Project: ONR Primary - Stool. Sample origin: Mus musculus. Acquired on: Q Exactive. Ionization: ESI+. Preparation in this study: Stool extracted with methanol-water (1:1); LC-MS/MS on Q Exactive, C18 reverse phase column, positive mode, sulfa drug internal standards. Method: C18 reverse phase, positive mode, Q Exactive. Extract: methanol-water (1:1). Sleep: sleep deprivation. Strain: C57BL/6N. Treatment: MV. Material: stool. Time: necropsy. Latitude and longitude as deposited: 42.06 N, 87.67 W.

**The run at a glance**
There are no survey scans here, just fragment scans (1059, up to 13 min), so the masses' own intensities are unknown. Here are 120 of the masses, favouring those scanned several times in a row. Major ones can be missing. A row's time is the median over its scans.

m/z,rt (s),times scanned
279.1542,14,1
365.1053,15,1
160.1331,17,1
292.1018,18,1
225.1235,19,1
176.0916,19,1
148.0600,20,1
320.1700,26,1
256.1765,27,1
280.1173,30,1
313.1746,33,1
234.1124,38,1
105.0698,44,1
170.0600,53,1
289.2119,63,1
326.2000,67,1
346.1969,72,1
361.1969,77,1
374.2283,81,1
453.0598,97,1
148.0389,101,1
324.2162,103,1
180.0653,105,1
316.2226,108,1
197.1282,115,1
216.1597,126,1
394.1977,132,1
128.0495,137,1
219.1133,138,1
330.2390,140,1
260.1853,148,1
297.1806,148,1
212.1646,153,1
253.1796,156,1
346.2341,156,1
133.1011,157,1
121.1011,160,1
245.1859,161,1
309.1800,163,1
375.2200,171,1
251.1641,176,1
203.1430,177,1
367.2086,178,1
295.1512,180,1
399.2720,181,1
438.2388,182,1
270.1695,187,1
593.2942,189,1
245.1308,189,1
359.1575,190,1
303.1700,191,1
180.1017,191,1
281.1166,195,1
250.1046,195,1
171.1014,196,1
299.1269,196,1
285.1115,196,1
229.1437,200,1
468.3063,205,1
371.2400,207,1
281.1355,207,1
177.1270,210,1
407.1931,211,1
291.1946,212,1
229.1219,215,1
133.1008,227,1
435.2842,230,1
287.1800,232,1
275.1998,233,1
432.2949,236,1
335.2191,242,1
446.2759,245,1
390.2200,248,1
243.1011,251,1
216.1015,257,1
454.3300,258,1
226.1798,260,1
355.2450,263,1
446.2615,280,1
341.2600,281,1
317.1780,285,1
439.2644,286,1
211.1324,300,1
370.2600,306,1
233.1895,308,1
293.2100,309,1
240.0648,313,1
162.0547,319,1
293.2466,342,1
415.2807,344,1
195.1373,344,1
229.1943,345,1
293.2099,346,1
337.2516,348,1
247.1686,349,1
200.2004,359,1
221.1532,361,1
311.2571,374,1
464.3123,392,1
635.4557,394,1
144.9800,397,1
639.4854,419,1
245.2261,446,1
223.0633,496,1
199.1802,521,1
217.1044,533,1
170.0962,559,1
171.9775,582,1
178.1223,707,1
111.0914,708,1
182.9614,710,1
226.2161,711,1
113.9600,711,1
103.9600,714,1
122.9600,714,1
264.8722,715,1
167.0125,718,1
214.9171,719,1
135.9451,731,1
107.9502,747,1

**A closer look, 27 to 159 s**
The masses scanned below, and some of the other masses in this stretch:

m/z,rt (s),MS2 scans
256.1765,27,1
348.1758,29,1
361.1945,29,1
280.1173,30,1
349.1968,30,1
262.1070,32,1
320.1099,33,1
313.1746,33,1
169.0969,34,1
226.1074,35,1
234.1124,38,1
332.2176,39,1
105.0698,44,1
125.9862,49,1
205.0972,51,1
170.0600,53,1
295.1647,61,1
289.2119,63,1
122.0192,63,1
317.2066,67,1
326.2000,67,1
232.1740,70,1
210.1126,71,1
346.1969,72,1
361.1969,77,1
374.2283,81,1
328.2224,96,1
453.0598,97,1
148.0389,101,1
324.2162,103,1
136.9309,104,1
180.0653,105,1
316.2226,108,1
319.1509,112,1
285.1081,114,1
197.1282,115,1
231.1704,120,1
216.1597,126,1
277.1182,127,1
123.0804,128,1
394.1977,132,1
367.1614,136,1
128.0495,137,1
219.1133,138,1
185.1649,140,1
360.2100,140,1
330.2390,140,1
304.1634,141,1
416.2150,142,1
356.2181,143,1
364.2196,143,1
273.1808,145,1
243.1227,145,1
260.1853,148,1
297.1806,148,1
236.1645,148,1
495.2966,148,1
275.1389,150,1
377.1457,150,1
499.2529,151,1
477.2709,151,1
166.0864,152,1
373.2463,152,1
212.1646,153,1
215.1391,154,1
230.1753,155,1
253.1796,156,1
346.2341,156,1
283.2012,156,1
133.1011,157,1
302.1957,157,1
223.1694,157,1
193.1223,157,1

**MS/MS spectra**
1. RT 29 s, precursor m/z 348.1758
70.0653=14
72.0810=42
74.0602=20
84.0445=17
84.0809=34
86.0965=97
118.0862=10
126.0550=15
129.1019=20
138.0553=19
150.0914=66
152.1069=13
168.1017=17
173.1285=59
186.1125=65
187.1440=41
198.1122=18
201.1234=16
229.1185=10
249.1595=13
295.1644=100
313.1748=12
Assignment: Likely formula C14H25N3O7 ([M+H]+, ion C14H26N3O7+). Confidence 0.96. Class: Polypeptides.
Assigned peaks: 70.0653 C4H8N+ | 72.0810 C4H10N+ | 74.0602 C3H8NO+ | 84.0445 C4H6NO+ | 84.0809 C5H10N+ | 86.0965 C5H12N+ | 118.0862 C5H12NO2+ | 126.0550 C6H8NO2+ | 129.1019 C6H13N2O+ | 138.0553 C7H8NO2+ | 150.0914 C9H12NO+ (loss of C5H14N2O6) | 152.1069 C9H14NO+ (loss of C5H12N2O6) | 168.1017 C9H14NO2+ (loss of C5H12N2O5) | 173.1285 C8H17N2O2+ (loss of C6H9NO5) | 186.1125 C9H16NO3+ (loss of C5H10N2O4) | 187.1440 C9H19N2O2+ (loss of C5H7NO5) | 198.1122 C10H16NO3+ (loss of C4H10N2O4) | 201.1234 C9H17N2O3+ (loss of C5H9NO4) | 229.1185 C10H17N2O4+ (loss of C4H9NO3)

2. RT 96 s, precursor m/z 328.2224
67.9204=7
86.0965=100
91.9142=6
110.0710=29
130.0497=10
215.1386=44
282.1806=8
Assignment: Ion formula C16H30N3O4+; adduct and structure open. Confidence 1.00.
Assigned peaks: 86.0965 C5H12N+ | 110.0710 C5H8N3+ | 130.0497 C5H8NO3+ (loss of C11H22N2O) | 215.1386 C10H19N2O3+ (loss of C6H11NO) | 282.1806 C14H24N3O3+ (loss of C2H6O)

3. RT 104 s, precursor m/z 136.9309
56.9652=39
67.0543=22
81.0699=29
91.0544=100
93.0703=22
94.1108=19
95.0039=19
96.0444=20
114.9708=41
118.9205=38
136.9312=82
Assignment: Losses from the precursor: H2O to 118.9205, HPO3 to 56.9652.

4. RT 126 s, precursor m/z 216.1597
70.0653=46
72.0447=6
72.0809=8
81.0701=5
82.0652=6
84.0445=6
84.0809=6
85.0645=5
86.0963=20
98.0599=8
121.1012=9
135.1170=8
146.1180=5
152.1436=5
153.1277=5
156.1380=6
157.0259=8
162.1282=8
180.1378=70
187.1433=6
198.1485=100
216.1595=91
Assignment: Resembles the [M+H]+ spectrum of swainsonine (OC1CN2CCCC(O)C2C1O, m/z 174.1125); the precursor differs by +C3H6. (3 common, 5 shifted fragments) So [M+H]+ of C11H21NO3. The link is tentative.
Assigned peaks: 70.0653 C4H8N+ (loss of C7H14O3) | 81.0701 C6H9+ (loss of C5H13NO3) | 82.0652 C5H8N+ (loss of C6H14O3) | 84.0809 C5H10N+ (loss of C6H12O3) | 121.1012 C9H13+ | 135.1170 C10H15+ | 152.1436 C10H18N+ (loss of CH2O2 + H2O) | 162.1282 C11H16N+ (loss of 3 H2O) | 180.1378 C11H18NO+ (loss of 2 H2O) | 198.1485 C11H20NO2+ (loss of H2O) | 216.1595 precursor

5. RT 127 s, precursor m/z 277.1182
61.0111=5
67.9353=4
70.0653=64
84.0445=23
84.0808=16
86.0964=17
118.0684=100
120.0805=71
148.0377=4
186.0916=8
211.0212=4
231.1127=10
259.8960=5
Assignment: Ion formula C14H17N2O4+; adduct and structure open. Confidence 1.00. Class: Carboxylic acids and derivatives.
Assigned peaks: 70.0653 C4H8N+ | 84.0445 C4H6NO+ (loss of C10H11NO3) | 84.0808 C5H10N+ (loss of C9H7NO4) | 86.0964 C5H12N+ (loss of C9H5NO4) | 120.0805 C8H10N+ (loss of C6H7NO4) | 186.0916 C12H12NO+ (loss of C2H5NO3) | 231.1127 C13H15N2O2+ (loss of CH2O2)

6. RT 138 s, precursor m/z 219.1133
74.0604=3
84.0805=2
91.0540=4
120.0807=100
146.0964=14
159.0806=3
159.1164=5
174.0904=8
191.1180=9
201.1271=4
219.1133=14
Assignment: Ion formula C12H15N2O2+; adduct and structure open. Confidence 1.00. Class: Carboxylic acids and derivatives.
Assigned peaks: 91.0540 C7H7+ (loss of C5H8N2O2) | 120.0807 C8H10N+ (loss of C4H5NO2) | 146.0964 C10H12N+ (loss of C2H3NO2) | 174.0904 C11H12NO+ (loss of CH3NO) | 191.1180 C11H15N2O+ (loss of CO) | 219.1133 precursor
Ranked candidates for C12H14N2O2 [M+H]+: Cyclo(L-Phe-Ala), CC1NC(=O)C(Cc2ccccc2)NC1=O 0.46 | other 0.54

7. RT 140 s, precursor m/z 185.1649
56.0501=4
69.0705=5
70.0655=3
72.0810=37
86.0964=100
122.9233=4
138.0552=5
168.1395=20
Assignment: Ion formula C10H21N2O+; adduct and structure open. Possibly formed in the source. Confidence 1.00.
Assigned peaks: 56.0501 C3H6N+ (loss of C7H15NO) | 69.0705 C5H9+ (loss of C5H12N2O) | 72.0810 C4H10N+ (loss of C6H11NO) | 86.0964 C5H12N+ (loss of C5H9NO)

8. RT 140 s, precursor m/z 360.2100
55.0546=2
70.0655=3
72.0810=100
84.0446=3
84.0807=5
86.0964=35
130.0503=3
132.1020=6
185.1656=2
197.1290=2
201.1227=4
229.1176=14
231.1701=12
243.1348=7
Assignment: Likely formula C16H29N3O6 ([M+H]+, ion C16H30N3O6+). Confidence 0.99. Class: Carboxylic acids and derivatives.
Assigned peaks: 72.0810 C4H10N+ | 84.0807 C5H10N+ | 86.0964 C5H12N+ | 132.1020 C6H14NO2+ | 201.1227 C9H17N2O3+ (loss of C7H13NO3) | 229.1176 C10H17N2O4+ (loss of C6H13NO2) | 231.1701 C11H23N2O3+ (loss of C5H7NO3) | 243.1348 C11H19N2O4+ (loss of C5H11NO2)

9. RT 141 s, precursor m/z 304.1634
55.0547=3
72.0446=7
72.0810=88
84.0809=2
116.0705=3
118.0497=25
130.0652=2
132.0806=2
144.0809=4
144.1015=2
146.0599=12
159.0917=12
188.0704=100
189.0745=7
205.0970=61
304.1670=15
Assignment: Level 2: Val-trp | C16H21N3O3 | [M+H]+ | CC(C)C(N)C(=O)NC(Cc1c[nH]c2ccccc12)C(=O)O. Class: Carboxylic acids and derivatives.
Assigned peaks: 55.0547 C4H7+ | 72.0810 C4H10N+ valine immonium | 84.0809 C5H10N+ | 116.0705 C5H10NO2+ (loss of C11H12N2O) | 130.0652 C9H8N+ indolylmethyl (quinolinium) | 132.0806 C9H10N+ (loss of C7H12N2O3) | 144.0809 C10H10N+ (loss of C6H12N2O3) | 144.1015 C7H14NO2+ (loss of C9H8N2O) | 146.0599 C9H8NO+ (loss of C7H14N2O2) | 159.0917 C10H11N2+ tryptophan immonium | 188.0704 C11H10NO2+ (loss of C5H12N2O) | 205.0970 C11H13N2O2+ (loss of C5H9NO) | 304.1670 precursor

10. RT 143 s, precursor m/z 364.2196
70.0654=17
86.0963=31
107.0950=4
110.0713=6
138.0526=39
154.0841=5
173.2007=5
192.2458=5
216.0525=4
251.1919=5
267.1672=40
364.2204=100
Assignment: Likely formula C17H31N3O4 ([M+Na]+, ion C17H31N3NaO4+). Confidence 0.93.
Assigned peaks: 70.0654 C4H8N+ | 86.0963 C5H12N+ | 110.0713 C5H8N3+ | 138.0526 C5H9NNaO2+ | 154.0841 C6H13NNaO2+ | 173.2007 C10H25N2+ (loss of C7H6NNaO4) | 267.1672 C12H24N2NaO3+ (loss of C5H7NO) | 364.2204 precursor
Ranked candidates for C17H31N3O4 [M+Na]+: Ile-Leu-Pro, CCC(C)C(N)C(=O)NC(CC(C)C)C(=O)N1CCCC1C(=O)O 0.06 | Ile-Ile-Pro, CCC(C)C(N)C(=O)NC(C(=O)N1CCCC1C(=O)O)C(C)CC 0.05 | other 0.89

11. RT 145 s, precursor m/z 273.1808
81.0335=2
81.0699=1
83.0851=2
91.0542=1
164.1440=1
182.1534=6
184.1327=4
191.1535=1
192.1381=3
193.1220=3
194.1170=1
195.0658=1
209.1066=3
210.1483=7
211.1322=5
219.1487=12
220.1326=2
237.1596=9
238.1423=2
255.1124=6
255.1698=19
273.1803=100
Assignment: Likely formula C13H24N2O4 ([M+H]+, ion C13H25N2O4+). Confidence 0.88.
Assigned peaks: 81.0335 C5H5O+ (loss of C8H20N2O3) | 81.0699 C6H9+ (loss of C7H16N2O4) | 83.0851 C6H11+ (loss of C7H14N2O4) | 91.0542 C7H7+ | 164.1440 C11H18N+ (loss of C2H7NO4) | 182.1534 C11H20NO+ (loss of C2H5NO3) | 184.1327 C10H18NO2+ (loss of C3H7NO2) | 191.1535 C12H19N2+ | 192.1381 C12H18NO+ | 193.1220 C12H17O2+ | 194.1170 C11H16NO2+ | 210.1483 C12H20NO2+ (loss of CH5NO2) | 211.1322 C12H19O3+ (loss of CH6N2O) | 219.1487 C13H19N2O+ (loss of 3 H2O) | 220.1326 C13H18NO2+ (loss of 2 H2O + NH3) | 237.1596 C13H21N2O2+ (loss of 2 H2O) | 238.1423 C13H20NO3+ (loss of H2O + NH3) | 255.1698 C13H23N2O3+ (loss of H2O) | 273.1803 precursor

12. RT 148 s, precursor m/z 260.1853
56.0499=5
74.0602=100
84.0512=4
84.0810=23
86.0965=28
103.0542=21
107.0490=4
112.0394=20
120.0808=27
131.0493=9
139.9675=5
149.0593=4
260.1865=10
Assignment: Tentative composition C13H26NO4+. Confidence 0.86.
Assigned peaks: 56.0499 C3H6N+ | 74.0602 C3H8NO+ (loss of C10H18O3) | 84.0810 C5H10N+ (loss of C8H16O4) | 86.0965 C5H12N+ (loss of C8H14O4) | 103.0542 C8H7+ | 107.0490 C7H7O+ | 112.0394 C5H6NO2+ | 120.0808 C8H10N+ | 131.0493 C9H7O+ | 260.1865 precursor

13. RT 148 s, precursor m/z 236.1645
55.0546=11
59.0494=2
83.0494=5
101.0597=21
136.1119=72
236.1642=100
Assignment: Ion formula C14H22NO2+; adduct and structure open. Confidence 1.00.
Assigned peaks: 55.0546 C4H7+ (loss of C10H15NO2) | 83.0494 C5H7O+ (loss of C9H15NO) | 101.0597 C5H9O2+ (loss of C9H13N) | 136.1119 C9H14N+ (loss of C5H8O2) | 236.1642 precursor

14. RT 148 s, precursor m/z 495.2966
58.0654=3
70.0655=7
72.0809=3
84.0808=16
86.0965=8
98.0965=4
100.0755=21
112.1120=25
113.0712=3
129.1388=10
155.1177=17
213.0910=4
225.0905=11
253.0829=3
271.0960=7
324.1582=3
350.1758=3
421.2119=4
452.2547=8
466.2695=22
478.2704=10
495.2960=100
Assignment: Likely formula C28H38N4O4 ([M+H]+, ion C28H39N4O4+). Confidence 0.95.
Assigned peaks: 58.0654 C3H8N+ | 70.0655 C4H8N+ | 72.0809 C4H10N+ | 84.0808 C5H10N+ | 86.0965 C5H12N+ | 98.0965 C6H12N+ | 100.0755 C5H10NO+ | 112.1120 C7H14N+ | 113.0712 C5H9N2O+ | 129.1388 C7H17N2+ | 155.1177 C8H15N2O+ | 213.0910 C14H13O2+ | 225.0905 C15H13O2+ | 271.0960 C16H15O4+ | 324.1582 C20H22NO3+ (loss of C8H17N3O) | 350.1758 C22H24NO3+ (loss of C6H15N3O) | 421.2119 C25H29N2O4+ (loss of C3H10N2) | 452.2547 C26H34N3O4+ (loss of C2H5N) | 466.2695 C27H36N3O4+ (loss of CH3N) | 478.2704 C28H36N3O4+ (loss of NH3) | 495.2960 precursor
Ranked candidates for C28H38N4O4 [M+H]+: O=C1CC2NCCCNCCCCN(CCCN1)C(=O)CCc1ccc(O)c(c1)Oc1ccc2cc1 (in silico) 0.17 | O=C1CC2NCCCNCCCCN(CCCN1)C(=O)C(Cc1ccc(O)cc1)c1cc2ccc1O (in silico) 0.03 | other 0.80

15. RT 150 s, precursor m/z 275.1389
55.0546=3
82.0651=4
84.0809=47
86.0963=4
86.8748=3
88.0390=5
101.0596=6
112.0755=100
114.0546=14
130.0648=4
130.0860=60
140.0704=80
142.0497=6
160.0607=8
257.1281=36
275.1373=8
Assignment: Likely formula C15H18N2O3 ([M+H]+, ion C15H19N2O3+). Confidence 0.96.
Assigned peaks: 82.0651 C5H8N+ (loss of C10H11NO3) | 84.0809 C5H10N+ (loss of C10H9NO3) | 86.0963 C5H12N+ (loss of C10H7NO3) | 88.0390 C3H6NO2+ (loss of C12H13NO) | 101.0596 C5H9O2+ (loss of C10H10N2O) | 112.0755 C6H10NO+ (loss of C9H9NO2) | 114.0546 C5H8NO2+ (loss of C10H11NO) | 130.0648 C9H8N+ (loss of C6H11NO3) | 130.0860 C6H12NO2+ (loss of C9H7NO) | 140.0704 C7H10NO2+ (loss of C8H9NO) | 142.0497 C6H8NO3+ (loss of C9H11N) | 257.1281 C15H17N2O2+ (loss of H2O) | 275.1373 precursor
Ranked candidates for C15H18N2O3 [M+H]+: O=C(O)CCCCNCC(=O)c1c[nH]c2ccccc12 (in silico) 0.10 | other 0.90

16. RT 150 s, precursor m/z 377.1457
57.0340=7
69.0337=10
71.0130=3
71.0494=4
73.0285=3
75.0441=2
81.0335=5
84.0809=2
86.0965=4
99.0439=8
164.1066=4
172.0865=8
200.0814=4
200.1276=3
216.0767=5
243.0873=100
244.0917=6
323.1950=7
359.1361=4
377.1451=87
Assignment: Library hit: Riboflavin; C17H20N4O6; [M+H]+; Cc1cc2nc3c(O)nc(=O)nc-3n(CC(O)C(O)C(O)CO)c2cc1C. A positional isomer or stereoisomer could give the same spectrum. Class: Organoheterocyclic compounds > Pteridines and derivatives.
Assigned peaks: 57.0340 C3H5O+ | 69.0337 C4H5O+ | 71.0130 C3H3O2+ | 71.0494 C4H7O+ | 73.0285 C3H5O2+ | 75.0441 C3H7O2+ | 81.0335 C5H5O+ | 99.0439 C5H7O2+ | 172.0865 C10H10N3+ | 200.0814 C11H10N3O+ (loss of C6H11NO5) | 216.0767 C11H10N3O2+ (loss of C6H11NO4) | 359.1361 C17H19N4O5+ (loss of H2O) | 377.1451 precursor

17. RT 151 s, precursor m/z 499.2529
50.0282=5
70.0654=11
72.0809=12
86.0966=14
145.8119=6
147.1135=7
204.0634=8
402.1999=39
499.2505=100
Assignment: Likely formula C24H36N4O6 ([M+Na]+, ion C24H36N4NaO6+). Another ion of the same compound would help confirm this. Confidence 0.91.
Assigned peaks: 70.0654 C4H8N+ | 72.0809 C4H10N+ | 86.0966 C5H12N+ | 204.0634 C9H11NNaO3+ | 499.2505 precursor

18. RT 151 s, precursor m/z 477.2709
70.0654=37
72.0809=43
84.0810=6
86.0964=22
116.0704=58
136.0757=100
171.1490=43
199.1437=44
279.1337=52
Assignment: Comes out with scan 17, and together they fit one molecule, C24H36N4O6, as [M+Na]+ there and [M+H]+ here. So this ion is probably C24H37N4O6+.
Assigned peaks: 70.0654 C4H8N+ | 72.0809 C4H10N+ | 84.0810 C5H10N+ | 86.0964 C5H12N+ | 116.0704 C5H10NO2+ | 136.0757 C8H10NO+ | 171.1490 C9H19N2O+ | 199.1437 C10H19N2O2+ | 279.1337 C14H19N2O4+ (loss of C10H18N2O2)
Ranked candidates for C24H36N4O6 [M+H]+: CC(C)C(N)C(=O)NC(C(=O)NC(Cc1ccc(O)cc1)C(=O)N1CCCC1C(=O)O)C(C)C (in silico) 0.19 | other 0.81

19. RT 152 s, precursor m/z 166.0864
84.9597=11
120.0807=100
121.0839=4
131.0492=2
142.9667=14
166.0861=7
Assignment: Ion formula C9H12NO2+; adduct and structure open. Confidence 1.00.
Assigned peaks: 120.0807 C8H10N+ (loss of CH2O2) | 166.0861 precursor

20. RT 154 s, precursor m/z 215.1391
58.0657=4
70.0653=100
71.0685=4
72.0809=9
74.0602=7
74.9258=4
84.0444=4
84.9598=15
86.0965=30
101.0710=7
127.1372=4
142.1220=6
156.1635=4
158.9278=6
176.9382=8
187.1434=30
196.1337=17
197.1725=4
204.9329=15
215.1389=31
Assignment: Likely formula C10H18N2O3 ([M+H]+, ion C10H19N2O3+). Confidence 0.91. Class: Carboxylic acids and derivatives.
Assigned peaks: 70.0653 C4H8N+ (loss of C6H11NO3) | 72.0809 C4H10N+ (loss of C6H9NO3) | 74.0602 C3H8NO+ (loss of C7H11NO2) | 86.0965 C5H12N+ (loss of C5H7NO3) | 101.0710 C4H9N2O+ (loss of C6H10O2) | 142.1220 C8H16NO+ (loss of C2H3NO2) | 187.1434 C9H19N2O2+ (loss of CO) | 215.1389 precursor
Ranked candidates for C10H18N2O3 [M+H]+: H-Pro-Val-OH, CC(C)C(NC(=O)C1CCCN1)C(=O)O 0.11 | other 0.89

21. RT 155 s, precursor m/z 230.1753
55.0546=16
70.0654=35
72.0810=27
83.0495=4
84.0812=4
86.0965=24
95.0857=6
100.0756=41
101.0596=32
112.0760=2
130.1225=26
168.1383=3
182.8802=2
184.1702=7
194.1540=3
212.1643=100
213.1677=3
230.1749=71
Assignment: Ion formula C12H24NO3+; adduct and structure open. Confidence 1.00.
Assigned peaks: 55.0546 C4H7+ (loss of C8H17NO3) | 70.0654 C4H8N+ (loss of C8H16O3) | 72.0810 C4H10N+ (loss of C8H14O3) | 83.0495 C5H7O+ (loss of C7H17NO2) | 86.0965 C5H12N+ (loss of C7H12O3) | 95.0857 C7H11+ (loss of C5H13NO3) | 100.0756 C5H10NO+ (loss of C7H14O2) | 101.0596 C5H9O2+ (loss of C7H15NO) | 130.1225 C7H16NO+ (loss of C5H8O2) | 184.1702 C11H22NO+ (loss of CH2O2) | 212.1643 C12H22NO2+ (loss of H2O) | 230.1749 precursor

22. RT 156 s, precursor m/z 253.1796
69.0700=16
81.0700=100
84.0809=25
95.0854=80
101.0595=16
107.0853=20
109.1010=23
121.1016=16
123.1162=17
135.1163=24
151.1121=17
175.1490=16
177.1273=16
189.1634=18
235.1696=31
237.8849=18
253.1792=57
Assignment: Formula only (level 4): C15H24O3, [M+H]+.
Assigned peaks: 69.0700 C5H9+ (loss of C10H16O3) | 81.0700 C6H9+ (loss of C9H16O3) | 95.0854 C7H11+ (loss of C8H14O3) | 101.0595 C5H9O2+ (loss of C10H16O) | 107.0853 C8H11+ (loss of C7H14O3) | 109.1010 C8H13+ (loss of C7H12O3) | 121.1016 C9H13+ (loss of C6H12O3) | 123.1162 C9H15+ (loss of C6H10O3) | 135.1163 C10H15+ (loss of C5H10O3) | 151.1121 C10H15O+ (loss of C5H10O2) | 177.1273 C12H17O+ (loss of C3H8O2) | 189.1634 C14H21+ (loss of CH2O2 + H2O) | 235.1696 C15H23O2+ (loss of H2O) | 253.1792 precursor

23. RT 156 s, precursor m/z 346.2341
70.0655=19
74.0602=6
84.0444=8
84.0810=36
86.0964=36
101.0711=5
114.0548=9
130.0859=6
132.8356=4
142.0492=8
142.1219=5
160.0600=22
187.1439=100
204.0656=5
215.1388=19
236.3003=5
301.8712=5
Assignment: Likely formula C16H31N3O5 ([M+H]+, ion C16H32N3O5+). Confidence 0.98.
Assigned peaks: 70.0655 C4H8N+ | 74.0602 C3H8NO+ | 84.0444 C4H6NO+ | 84.0810 C5H10N+ | 86.0964 C5H12N+ | 101.0711 C4H9N2O+ | 114.0548 C5H8NO2+ | 130.0859 C6H12NO2+ | 142.0492 C6H8NO3+ | 142.1219 C8H16NO+ | 160.0600 C6H10NO4+ (loss of C10H22N2O) | 187.1439 C9H19N2O2+ (loss of C7H13NO3) | 215.1388 C10H19N2O3+ (loss of C6H13NO2)

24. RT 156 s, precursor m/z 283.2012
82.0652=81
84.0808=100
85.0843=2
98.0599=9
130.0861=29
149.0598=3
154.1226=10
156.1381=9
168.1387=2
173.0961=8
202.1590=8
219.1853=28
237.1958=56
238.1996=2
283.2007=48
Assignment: Ion formula C15H27N2O3+; adduct and structure open. Confidence 0.96. Class: Carboxylic acids and derivatives.
Assigned peaks: 82.0652 C5H8N+ | 84.0808 C5H10N+ (loss of C10H17NO3) | 98.0599 C5H8NO+ (loss of C10H19NO2) | 130.0861 C6H12NO2+ (loss of C9H15NO) | 154.1226 C9H16NO+ (loss of C6H11NO2) | 156.1381 C9H18NO+ (loss of C6H9NO2) | 173.0961 C12H13O+ | 202.1590 C14H20N+ | 219.1853 C14H23N2+ (loss of CH2O2 + H2O) | 237.1958 C14H25N2O+ (loss of CH2O2) | 283.2007 precursor

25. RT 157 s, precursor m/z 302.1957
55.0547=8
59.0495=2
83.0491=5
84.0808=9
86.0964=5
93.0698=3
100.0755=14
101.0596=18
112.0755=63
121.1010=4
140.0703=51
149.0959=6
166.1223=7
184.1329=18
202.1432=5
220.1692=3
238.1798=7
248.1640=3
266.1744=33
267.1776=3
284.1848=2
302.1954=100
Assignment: Likely formula C15H27NO5 ([M+H]+, ion C15H28NO5+). Confidence 0.92.
Assigned peaks: 55.0547 C4H7+ | 83.0491 C5H7O+ | 84.0808 C5H10N+ | 86.0964 C5H12N+ | 93.0698 C7H9+ | 100.0755 C5H10NO+ | 101.0596 C5H9O2+ | 112.0755 C6H10NO+ (loss of C9H18O4) | 121.1010 C9H13+ (loss of C6H15NO5) | 140.0703 C7H10NO2+ (loss of C8H18O3) | 149.0959 C10H13O+ | 166.1223 C10H16NO+ (loss of C5H12O4) | 184.1329 C10H18NO2+ (loss of C5H10O3) | 202.1432 C10H20NO3+ (loss of C5H8O2) | 220.1692 C14H22NO+ | 238.1798 C14H24NO2+ (loss of CH2O2 + H2O) | 248.1640 C15H22NO2+ (loss of 3 H2O) | 266.1744 C15H24NO3+ (loss of 2 H2O) | 302.1954 precursor

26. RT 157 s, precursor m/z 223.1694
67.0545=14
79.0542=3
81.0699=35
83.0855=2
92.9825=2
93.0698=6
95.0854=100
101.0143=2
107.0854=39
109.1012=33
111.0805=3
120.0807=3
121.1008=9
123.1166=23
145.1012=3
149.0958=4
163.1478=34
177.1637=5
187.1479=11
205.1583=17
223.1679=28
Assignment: Ion formula C14H23O2+; adduct and structure open. Confidence 1.00.
Assigned peaks: 67.0545 C5H7+ (loss of C9H16O2) | 81.0699 C6H9+ (loss of C8H14O2) | 93.0698 C7H9+ (loss of C7H14O2) | 95.0854 C7H11+ (loss of C7H12O2) | 107.0854 C8H11+ (loss of C6H12O2) | 109.1012 C8H13+ (loss of C6H10O2) | 121.1008 C9H13+ (loss of C5H10O2) | 123.1166 C9H15+ (loss of C5H8O2) | 163.1478 C12H19+ (loss of C2H4O2) | 177.1637 C13H21+ (loss of CH2O2) | 187.1479 C14H19+ (loss of 2 H2O) | 205.1583 C14H21O+ (loss of H2O) | 223.1679 precursor

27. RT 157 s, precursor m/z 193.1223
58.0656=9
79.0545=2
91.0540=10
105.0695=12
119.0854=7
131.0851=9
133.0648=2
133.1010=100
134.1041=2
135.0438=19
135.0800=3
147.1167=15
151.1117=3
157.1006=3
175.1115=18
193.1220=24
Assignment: Ion formula C12H17O2+; adduct and structure open. Confidence 1.00.
Assigned peaks: 91.0540 C7H7+ (loss of C5H10O2) | 105.0695 C8H9+ (loss of C4H8O2) | 119.0854 C9H11+ (loss of C3H6O2) | 131.0851 C10H11+ (loss of C2H6O2) | 133.1010 C10H13+ (loss of C2H4O2) | 135.0438 C8H7O2+ (loss of C4H10) | 147.1167 C11H15+ (loss of CH2O2) | 175.1115 C12H15O+ (loss of H2O) | 193.1220 precursor

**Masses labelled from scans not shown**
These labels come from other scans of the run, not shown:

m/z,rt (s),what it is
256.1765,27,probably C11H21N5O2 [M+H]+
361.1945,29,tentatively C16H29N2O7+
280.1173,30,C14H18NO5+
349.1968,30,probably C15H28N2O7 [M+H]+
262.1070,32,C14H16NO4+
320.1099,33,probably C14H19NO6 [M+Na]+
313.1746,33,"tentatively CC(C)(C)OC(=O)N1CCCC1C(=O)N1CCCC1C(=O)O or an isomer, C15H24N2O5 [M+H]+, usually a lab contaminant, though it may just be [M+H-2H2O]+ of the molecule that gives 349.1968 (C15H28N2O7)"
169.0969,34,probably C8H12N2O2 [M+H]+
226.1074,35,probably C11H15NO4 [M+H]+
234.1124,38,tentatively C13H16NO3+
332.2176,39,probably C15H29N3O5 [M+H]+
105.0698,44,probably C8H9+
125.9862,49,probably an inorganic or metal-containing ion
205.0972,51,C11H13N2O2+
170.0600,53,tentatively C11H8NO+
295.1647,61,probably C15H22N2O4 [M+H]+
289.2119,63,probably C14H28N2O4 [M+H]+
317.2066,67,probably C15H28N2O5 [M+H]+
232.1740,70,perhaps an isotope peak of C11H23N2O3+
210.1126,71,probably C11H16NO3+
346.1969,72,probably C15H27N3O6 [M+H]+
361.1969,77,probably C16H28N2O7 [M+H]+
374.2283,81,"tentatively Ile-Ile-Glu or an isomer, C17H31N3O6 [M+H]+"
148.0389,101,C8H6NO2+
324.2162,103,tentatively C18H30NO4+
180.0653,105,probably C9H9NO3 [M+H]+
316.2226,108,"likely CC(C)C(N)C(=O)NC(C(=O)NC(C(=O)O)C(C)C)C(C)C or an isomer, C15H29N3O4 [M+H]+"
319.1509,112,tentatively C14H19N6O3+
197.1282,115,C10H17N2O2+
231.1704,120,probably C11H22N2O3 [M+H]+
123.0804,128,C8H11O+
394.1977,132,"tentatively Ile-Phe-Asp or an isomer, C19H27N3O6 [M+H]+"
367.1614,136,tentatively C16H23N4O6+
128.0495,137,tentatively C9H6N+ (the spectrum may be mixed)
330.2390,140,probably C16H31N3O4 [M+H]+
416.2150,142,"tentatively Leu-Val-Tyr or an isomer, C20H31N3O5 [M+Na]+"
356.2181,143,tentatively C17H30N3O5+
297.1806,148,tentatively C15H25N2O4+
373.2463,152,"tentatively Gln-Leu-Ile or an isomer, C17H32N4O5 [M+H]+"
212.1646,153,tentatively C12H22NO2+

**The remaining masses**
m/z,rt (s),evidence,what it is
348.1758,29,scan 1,probably C14H25N3O7 [M+H]+
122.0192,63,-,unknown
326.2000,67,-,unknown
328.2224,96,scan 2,C16H30N3O4+
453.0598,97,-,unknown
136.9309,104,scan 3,unknown
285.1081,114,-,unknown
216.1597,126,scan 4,probably C11H21NO3 [M+H]+
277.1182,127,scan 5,C14H17N2O4+
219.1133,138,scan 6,C12H15N2O2+
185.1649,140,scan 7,C10H21N2O+
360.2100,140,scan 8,probably C16H29N3O6 [M+H]+
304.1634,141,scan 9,"putatively Val-trp, C16H21N3O3 [M+H]+"
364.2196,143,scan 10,probably C17H31N3O4 [M+Na]+
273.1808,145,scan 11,probably C13H24N2O4 [M+H]+
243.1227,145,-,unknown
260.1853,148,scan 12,tentatively C13H26NO4+
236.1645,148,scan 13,C14H22NO2+
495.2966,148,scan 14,probably C28H38N4O4 [M+H]+
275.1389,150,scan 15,probably C15H18N2O3 [M+H]+
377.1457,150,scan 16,"putatively Riboflavin, C17H20N4O6 [M+H]+"
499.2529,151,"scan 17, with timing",probably [M+Na]+ of the molecule that gives 477.2709 (C24H36N4O6)
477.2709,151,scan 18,probably C24H36N4O6 [M+H]+
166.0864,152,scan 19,C9H12NO2+
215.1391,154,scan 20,probably C10H18N2O3 [M+H]+
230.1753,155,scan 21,C12H24NO3+
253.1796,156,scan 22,probably C15H24O3 [M+H]+
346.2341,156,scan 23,probably C16H31N3O5 [M+H]+
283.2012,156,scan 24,C15H27N2O3+
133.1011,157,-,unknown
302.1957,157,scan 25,probably C15H27NO5 [M+H]+
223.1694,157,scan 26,C14H23O2+
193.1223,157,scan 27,C12H17O2+

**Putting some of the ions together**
- At 151 s, 2 masses probably come from one molecule, C24H36N4O6: 477.2709 [M+H]+ and 499.2529 [M+Na]+.